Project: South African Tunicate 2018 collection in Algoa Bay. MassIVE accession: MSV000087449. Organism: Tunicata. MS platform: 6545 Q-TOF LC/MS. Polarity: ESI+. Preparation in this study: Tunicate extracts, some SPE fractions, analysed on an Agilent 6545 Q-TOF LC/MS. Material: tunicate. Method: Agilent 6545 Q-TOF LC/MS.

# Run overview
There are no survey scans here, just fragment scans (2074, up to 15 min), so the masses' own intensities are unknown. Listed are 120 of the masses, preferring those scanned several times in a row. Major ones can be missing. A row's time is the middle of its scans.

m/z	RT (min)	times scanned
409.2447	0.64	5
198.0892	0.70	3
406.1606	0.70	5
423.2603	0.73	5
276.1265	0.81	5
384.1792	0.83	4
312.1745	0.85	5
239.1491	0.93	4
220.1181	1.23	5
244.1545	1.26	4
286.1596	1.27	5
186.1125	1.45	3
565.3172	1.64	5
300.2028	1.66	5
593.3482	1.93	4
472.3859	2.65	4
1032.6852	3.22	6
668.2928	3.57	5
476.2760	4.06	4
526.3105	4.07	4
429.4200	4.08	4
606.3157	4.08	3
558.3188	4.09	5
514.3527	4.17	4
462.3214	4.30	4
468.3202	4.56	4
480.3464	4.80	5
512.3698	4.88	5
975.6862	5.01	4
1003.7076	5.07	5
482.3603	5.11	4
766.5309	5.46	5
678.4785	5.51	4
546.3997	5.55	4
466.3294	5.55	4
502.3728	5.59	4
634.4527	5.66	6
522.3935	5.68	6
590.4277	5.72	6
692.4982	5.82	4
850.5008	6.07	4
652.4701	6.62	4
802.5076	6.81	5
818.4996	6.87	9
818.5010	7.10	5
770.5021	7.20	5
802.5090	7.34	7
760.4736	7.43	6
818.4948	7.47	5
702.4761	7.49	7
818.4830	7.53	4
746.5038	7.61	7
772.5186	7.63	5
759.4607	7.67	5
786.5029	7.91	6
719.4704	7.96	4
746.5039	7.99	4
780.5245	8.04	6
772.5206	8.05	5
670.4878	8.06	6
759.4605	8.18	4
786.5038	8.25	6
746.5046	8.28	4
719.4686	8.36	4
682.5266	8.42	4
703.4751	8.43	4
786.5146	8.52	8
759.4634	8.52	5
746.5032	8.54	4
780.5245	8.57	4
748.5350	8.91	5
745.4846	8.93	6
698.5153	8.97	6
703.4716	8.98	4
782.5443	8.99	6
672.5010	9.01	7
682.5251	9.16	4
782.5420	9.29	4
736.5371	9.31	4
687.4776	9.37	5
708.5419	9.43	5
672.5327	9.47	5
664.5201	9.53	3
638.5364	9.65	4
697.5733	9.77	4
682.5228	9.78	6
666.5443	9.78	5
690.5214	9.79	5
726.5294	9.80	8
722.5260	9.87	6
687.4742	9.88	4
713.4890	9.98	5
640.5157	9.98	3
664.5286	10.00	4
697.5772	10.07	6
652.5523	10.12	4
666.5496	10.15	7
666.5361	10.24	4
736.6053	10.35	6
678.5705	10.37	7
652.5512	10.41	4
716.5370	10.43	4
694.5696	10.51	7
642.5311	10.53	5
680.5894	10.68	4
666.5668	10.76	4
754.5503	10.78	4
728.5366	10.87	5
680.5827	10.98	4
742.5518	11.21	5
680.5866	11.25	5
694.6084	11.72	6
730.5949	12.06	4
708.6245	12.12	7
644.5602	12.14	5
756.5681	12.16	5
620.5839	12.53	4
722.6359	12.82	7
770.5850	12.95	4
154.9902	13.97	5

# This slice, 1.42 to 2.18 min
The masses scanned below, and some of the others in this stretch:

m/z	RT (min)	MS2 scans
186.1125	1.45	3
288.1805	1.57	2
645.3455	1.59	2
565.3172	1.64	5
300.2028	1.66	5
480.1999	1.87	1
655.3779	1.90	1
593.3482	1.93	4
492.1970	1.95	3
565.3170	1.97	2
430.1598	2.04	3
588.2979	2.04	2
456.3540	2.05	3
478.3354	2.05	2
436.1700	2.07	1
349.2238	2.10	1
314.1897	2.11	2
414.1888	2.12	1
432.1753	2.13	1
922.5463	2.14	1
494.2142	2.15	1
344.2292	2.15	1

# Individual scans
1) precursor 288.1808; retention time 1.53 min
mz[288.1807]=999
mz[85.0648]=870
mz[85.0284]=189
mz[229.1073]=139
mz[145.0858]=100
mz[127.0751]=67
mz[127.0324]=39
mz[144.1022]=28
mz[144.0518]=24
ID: Composition C14H26NO5+; not identified further.
Peaks:
- 85.0284: C4H5O2+
- 85.0648: C5H9O+
- 127.0751: C7H11O2+ (loss of C7H15NO3)
- 145.0858: C7H13O3+ (loss of C7H13NO2)
- 229.1073: C11H17O5+ (loss of C3H9N)
- 288.1807: precursor

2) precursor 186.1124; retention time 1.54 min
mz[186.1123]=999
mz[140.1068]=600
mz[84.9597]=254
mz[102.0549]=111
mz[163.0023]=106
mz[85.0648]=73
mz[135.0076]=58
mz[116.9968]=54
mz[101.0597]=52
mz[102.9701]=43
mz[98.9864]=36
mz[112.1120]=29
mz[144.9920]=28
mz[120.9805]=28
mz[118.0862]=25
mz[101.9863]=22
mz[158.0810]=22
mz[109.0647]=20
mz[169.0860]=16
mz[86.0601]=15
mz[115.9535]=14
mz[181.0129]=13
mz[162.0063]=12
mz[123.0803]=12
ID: Likely formula C9H15NO3 ([M+H]+, ion C9H16NO3+). Class: Carboxylic acids and derivatives.
Peaks:
- 85.0648: C5H9O+ (loss of C4H7NO2)
- 101.0597: C5H9O2+ (loss of C4H7NO)
- 102.0549: C4H8NO2+ (loss of C5H8O)
- 112.1120: C7H14N+ (loss of C2H2O3)
- 118.0862: C5H12NO2+ (loss of C4H4O)
- 140.1068: C8H14NO+ (loss of CH2O2)
- 186.1123: precursor

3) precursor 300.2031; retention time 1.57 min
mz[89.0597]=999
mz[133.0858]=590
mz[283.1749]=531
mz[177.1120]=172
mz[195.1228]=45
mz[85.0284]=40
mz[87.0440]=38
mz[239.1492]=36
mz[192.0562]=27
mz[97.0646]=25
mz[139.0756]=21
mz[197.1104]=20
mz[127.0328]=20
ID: Hexaethylene glycol, OCCOCCOCCOCCOCCOCCO; C12H26O7, [M+NH4]+. No standard was run.
Peaks:
- 85.0284: C4H5O2+
- 89.0597: C4H9O2+ (piece *CCOCCO)
- 133.0858: C6H13O3+ (piece *CCOCCOCCO)
- 195.1228: C8H19O5+ (piece *OCCOCCOCCOCCO)
- 283.1749: C12H27O7+ (loss of NH3)
Ranked candidates for C12H26O7 [M+NH4]+:
- Hexaethylene glycol, OCCOCCOCCOCCOCCOCCO 94%
- other 6%

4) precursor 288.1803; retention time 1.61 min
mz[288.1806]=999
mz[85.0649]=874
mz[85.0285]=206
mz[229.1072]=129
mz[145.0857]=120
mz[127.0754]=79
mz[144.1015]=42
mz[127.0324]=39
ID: Composition C14H26NO5+; not identified further.
Peaks:
- 85.0285: C4H5O2+
- 85.0649: C5H9O+
- 127.0754: C7H11O2+ (loss of C7H15NO3)
- 144.1015: C7H14NO2+ (loss of C7H12O3)
- 145.0857: C7H13O3+ (loss of C7H13NO2)
- 229.1072: C11H17O5+ (loss of C3H9N)
- 288.1806: precursor

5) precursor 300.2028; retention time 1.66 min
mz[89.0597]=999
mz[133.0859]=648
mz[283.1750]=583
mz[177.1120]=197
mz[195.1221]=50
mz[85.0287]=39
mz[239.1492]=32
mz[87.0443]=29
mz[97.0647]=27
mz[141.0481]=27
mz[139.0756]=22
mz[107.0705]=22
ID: Hexaethylene glycol, OCCOCCOCCOCCOCCOCCO; C12H26O7, [M+NH4]+. No standard was run.
Peaks:
- 89.0597: C4H9O2+ (piece *CCOCCO)
- 133.0859: C6H13O3+ (piece *CCOCCOCCO)
- 195.1221: C8H19O5+ (piece *OCCOCCOCCOCCO)
- 283.1750: C12H27O7+ (loss of NH3)
Ranked candidates for C12H26O7 [M+NH4]+:
- Hexaethylene glycol, OCCOCCOCCOCCOCCOCCO 94%
- other 6%

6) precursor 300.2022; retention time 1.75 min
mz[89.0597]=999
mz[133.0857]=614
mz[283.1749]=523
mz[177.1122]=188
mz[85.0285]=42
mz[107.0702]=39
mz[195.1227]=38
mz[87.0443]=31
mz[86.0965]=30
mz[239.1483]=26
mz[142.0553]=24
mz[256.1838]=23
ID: Hexaethylene glycol, OCCOCCOCCOCCOCCOCCO; C12H26O7, [M+NH4]+. No standard was run. Class: Organooxygen compounds.
Peaks:
- 85.0285: C4H5O2+
- 89.0597: C4H9O2+ (piece *CCOCCO)
- 133.0857: C6H13O3+ (piece *CCOCCOCCO)
- 283.1749: C12H27O7+ (loss of NH3)
Ranked candidates for C12H26O7 [M+NH4]+:
- Hexaethylene glycol, OCCOCCOCCOCCOCCOCCO 94%
- other 6%

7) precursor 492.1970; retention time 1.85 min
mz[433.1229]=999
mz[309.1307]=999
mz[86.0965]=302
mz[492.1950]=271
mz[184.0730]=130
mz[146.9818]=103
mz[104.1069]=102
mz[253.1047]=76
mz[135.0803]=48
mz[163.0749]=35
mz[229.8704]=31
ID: Likely formula C19H36NO10P ([M+Na]+, ion C19H36NNaO10P+). Class: Glycerophospholipids.
Peaks:
- 86.0965: C5H12N+
- 104.1069: C5H14NO+
- 135.0803: C9H11O+
- 146.9818: C2H5NaO4P+
- 253.1047: C11H18NaO5+
- 309.1307: C14H22NaO6+ (loss of C5H14NO4P)
- 433.1229: C16H27NaO10P+ (loss of C3H9N)
- 492.1950: precursor

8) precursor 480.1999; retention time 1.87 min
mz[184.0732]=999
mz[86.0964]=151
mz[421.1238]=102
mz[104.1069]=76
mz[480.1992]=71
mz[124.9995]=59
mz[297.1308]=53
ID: By mass alone: 104.1069 C5H14NO+, 86.0964 C5H12N+.

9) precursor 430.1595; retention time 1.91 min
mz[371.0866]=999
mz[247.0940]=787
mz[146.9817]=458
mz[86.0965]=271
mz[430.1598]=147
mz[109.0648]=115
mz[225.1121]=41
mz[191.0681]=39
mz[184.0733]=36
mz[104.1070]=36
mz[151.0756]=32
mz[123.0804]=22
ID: Losses from the precursor: C3H9N to 371.0866. By mass alone: 86.0965 C5H12N+. Candidate ion formulas, none certain: C17H30NNaO8P+ 0.14.

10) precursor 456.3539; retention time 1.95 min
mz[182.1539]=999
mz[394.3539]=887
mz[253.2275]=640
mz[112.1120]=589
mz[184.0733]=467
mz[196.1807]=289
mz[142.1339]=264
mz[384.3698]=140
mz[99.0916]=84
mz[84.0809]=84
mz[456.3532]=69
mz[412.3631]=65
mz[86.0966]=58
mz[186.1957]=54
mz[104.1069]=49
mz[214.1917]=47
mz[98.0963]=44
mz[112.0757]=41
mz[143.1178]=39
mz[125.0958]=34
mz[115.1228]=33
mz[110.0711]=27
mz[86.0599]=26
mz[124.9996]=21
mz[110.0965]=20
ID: By mass alone: 112.1120 C7H14N+, 99.0916 C5H11N2+, 86.0966 C5H12N+, 84.0809 C5H10N+. Candidate ion formulas, none certain: C23H46N5O4+ 0.15.

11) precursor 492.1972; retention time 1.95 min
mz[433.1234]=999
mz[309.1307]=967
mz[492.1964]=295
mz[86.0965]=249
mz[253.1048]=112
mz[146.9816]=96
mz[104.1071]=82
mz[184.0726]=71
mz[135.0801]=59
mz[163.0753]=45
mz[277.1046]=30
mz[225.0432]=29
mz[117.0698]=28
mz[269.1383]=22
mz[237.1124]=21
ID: Likely formula C19H36NO10P ([M+Na]+, ion C19H36NNaO10P+).
Peaks:
- 86.0965: C5H12N+
- 104.1071: C5H14NO+
- 135.0801: C9H11O+
- 146.9816: C2H5NaO4P+
- 163.0753: C10H11O2+
- 253.1048: C11H18NaO5+
- 309.1307: C14H22NaO6+ (loss of C5H14NO4P)
- 433.1234: C16H27NaO10P+ (loss of C3H9N)
- 492.1964: precursor

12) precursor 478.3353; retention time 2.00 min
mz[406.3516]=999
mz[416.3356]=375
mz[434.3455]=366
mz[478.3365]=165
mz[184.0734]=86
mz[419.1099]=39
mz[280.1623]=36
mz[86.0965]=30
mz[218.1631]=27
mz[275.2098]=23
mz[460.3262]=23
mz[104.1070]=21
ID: Losses from the precursor: CO2 to 434.3455. Candidate ion formulas, none certain: C24H48NO8+ 0.54; C28H48NO3S+ 0.41. Top candidate: [M+H]+ of C24H47NO8. Under C24H48NO8+: assigned ions: 434.3455 C23H48NO6+, 416.3356 C23H46NO5+, 406.3516 C22H48NO5+.

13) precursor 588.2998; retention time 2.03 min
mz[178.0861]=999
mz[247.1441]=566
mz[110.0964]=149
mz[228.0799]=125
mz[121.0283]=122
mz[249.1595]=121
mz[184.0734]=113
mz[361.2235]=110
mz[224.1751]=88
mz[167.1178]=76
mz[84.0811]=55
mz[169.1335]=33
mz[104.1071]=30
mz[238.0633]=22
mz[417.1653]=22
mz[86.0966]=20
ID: By mass alone: 110.0964 C7H12N+, 84.0811 C5H10N+.

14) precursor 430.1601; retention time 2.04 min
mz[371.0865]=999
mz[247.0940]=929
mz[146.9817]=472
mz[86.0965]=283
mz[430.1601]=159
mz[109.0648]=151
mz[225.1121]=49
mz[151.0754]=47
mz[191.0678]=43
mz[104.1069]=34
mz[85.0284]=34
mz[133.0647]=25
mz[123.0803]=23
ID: Losses from the precursor: C3H9N to 371.0865. By mass alone: 86.0965 C5H12N+. Candidate ion formulas, none certain: C17H30NNaO8P+ 0.13.

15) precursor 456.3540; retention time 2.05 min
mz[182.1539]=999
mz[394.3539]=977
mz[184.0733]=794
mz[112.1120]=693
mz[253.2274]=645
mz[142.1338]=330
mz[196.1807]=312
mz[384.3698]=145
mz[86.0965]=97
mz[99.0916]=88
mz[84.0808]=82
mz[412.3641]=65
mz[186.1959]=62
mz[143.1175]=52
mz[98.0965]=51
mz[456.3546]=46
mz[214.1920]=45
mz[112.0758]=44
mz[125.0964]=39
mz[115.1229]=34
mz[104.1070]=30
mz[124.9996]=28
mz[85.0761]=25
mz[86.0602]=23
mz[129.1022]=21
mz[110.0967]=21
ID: By mass alone: 112.1120 C7H14N+, 99.0916 C5H11N2+, 98.0965 C6H12N+, 86.0965 C5H12N+, 84.0808 C5H10N+.

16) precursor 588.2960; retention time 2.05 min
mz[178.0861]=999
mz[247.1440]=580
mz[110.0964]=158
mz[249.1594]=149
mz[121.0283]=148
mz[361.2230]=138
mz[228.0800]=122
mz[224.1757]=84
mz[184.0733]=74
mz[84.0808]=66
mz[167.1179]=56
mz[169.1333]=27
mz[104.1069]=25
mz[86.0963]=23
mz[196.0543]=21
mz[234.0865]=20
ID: By mass alone: 110.0964 C7H12N+, 84.0808 C5H10N+.

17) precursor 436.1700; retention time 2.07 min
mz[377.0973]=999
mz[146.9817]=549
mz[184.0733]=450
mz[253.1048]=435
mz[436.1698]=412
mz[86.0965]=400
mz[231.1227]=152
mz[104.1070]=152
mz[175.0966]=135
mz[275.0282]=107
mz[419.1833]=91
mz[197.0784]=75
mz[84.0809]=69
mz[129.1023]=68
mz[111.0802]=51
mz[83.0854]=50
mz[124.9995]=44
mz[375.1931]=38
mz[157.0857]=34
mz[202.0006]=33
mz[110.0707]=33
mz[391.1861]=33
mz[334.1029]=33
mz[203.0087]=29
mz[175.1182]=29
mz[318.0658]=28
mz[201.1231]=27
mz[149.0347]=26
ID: A weak lead: LPC 8:1;O2, C16H32NO9P, [M+Na]+.
Peaks:
- 83.0854: C6H11+
- 84.0809: C5H10N+
- 86.0965: C5H12N+
- 104.1070: C5H14NO+
- 111.0802: C7H11O+
- 146.9817: C2H5NaO4P+
- 175.0966: C8H15O4+
- 197.0784: C8H14NaO4+
- 231.1227: C11H19O5+
- 253.1048: C11H18NaO5+ (loss of C5H14NO4P)
- 275.0282: C8H13NaO7P+ (loss of C8H19NO2)
- 377.0973: C13H23NaO9P+ (loss of C3H9N)
- 436.1698: precursor

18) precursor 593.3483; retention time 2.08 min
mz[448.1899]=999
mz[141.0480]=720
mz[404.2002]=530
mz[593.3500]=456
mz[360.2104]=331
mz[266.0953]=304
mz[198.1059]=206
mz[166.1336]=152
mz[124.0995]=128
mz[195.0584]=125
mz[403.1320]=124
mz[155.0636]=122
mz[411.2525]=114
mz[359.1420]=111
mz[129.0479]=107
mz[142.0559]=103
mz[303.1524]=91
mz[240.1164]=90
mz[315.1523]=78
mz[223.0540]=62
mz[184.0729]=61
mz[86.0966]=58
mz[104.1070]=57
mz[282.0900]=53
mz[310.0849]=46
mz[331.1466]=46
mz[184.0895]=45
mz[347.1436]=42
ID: By mass alone: 104.1070 C5H14NO+, 86.0966 C5H12N+.

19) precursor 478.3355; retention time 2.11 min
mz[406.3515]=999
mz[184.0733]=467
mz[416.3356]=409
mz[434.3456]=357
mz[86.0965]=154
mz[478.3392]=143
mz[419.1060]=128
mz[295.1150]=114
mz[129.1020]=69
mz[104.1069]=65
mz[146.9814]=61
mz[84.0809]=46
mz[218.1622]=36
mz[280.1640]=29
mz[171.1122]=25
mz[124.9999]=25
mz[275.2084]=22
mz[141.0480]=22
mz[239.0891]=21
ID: Losses from the precursor: CO2 to 434.3456. By mass alone: 104.1069 C5H14NO+, 86.0965 C5H12N+.

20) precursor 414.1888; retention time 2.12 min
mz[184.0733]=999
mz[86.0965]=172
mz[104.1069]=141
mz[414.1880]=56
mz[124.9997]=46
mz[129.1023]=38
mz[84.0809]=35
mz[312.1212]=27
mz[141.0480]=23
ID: Elutes with scan 17, and the two masses fit one molecule, C16H32NO9P, as [M+Na]+ there and [M+H]+ here. A weak lead: LPC 8:1;O2, C16H32NO9P, [M+H]+.
Peaks:
- 86.0965: C5H12N+
- 104.1069: C5H14NO+
- 124.9997: C2H6O4P+
- 414.1880: precursor

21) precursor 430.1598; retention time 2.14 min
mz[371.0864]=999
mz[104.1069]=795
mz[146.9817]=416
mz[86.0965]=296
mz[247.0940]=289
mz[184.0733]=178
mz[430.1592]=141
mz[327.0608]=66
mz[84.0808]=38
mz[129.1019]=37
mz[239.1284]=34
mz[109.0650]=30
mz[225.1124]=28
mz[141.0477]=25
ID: Losses from the precursor: C3H9N to 371.0864. By mass alone: 104.1069 C5H14NO+, 86.0965 C5H12N+.

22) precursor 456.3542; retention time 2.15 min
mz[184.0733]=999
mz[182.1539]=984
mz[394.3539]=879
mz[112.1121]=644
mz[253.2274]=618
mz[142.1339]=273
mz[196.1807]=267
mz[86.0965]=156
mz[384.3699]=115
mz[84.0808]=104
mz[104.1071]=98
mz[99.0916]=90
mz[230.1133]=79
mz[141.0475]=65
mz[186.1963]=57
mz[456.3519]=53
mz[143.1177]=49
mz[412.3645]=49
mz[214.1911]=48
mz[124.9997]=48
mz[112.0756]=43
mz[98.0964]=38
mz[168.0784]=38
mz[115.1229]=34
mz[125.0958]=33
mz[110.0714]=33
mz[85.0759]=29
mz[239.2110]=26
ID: By mass alone: 112.1121 C7H14N+, 104.1071 C5H14NO+, 99.0916 C5H11N2+, 86.0965 C5H12N+, 84.0808 C5H10N+.

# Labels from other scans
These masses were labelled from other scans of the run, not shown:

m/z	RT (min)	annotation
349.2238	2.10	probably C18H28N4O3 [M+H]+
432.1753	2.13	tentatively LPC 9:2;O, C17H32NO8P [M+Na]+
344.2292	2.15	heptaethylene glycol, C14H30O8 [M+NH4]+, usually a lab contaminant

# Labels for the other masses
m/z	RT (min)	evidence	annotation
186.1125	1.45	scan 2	probably C9H15NO3 [M+H]+
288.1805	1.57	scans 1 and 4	C14H26NO5+
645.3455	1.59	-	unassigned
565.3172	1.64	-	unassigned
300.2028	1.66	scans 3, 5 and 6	Hexaethylene glycol, C12H26O7 [M+NH4]+, usually a lab contaminant
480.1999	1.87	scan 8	unassigned
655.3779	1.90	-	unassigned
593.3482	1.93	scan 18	unassigned
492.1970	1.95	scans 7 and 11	probably C19H36NO10P [M+Na]+
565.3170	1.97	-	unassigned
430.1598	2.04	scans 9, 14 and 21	unassigned
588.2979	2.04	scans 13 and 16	unassigned
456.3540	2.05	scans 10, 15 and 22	unassigned
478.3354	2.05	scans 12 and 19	unassigned
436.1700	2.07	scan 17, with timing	probably [M+Na]+ of the molecule that gives 414.1888 (tentatively LPC 8:1;O2)
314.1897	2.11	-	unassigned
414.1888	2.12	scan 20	tentatively LPC 8:1;O2, C16H32NO9P [M+H]+
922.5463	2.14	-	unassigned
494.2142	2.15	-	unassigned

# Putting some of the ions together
- At 2.12 min, 2 masses probably come from one molecule, tentatively LPC 8:1;O2 (C16H32NO9P): 414.1888 [M+H]+ and 436.1700 [M+Na]+.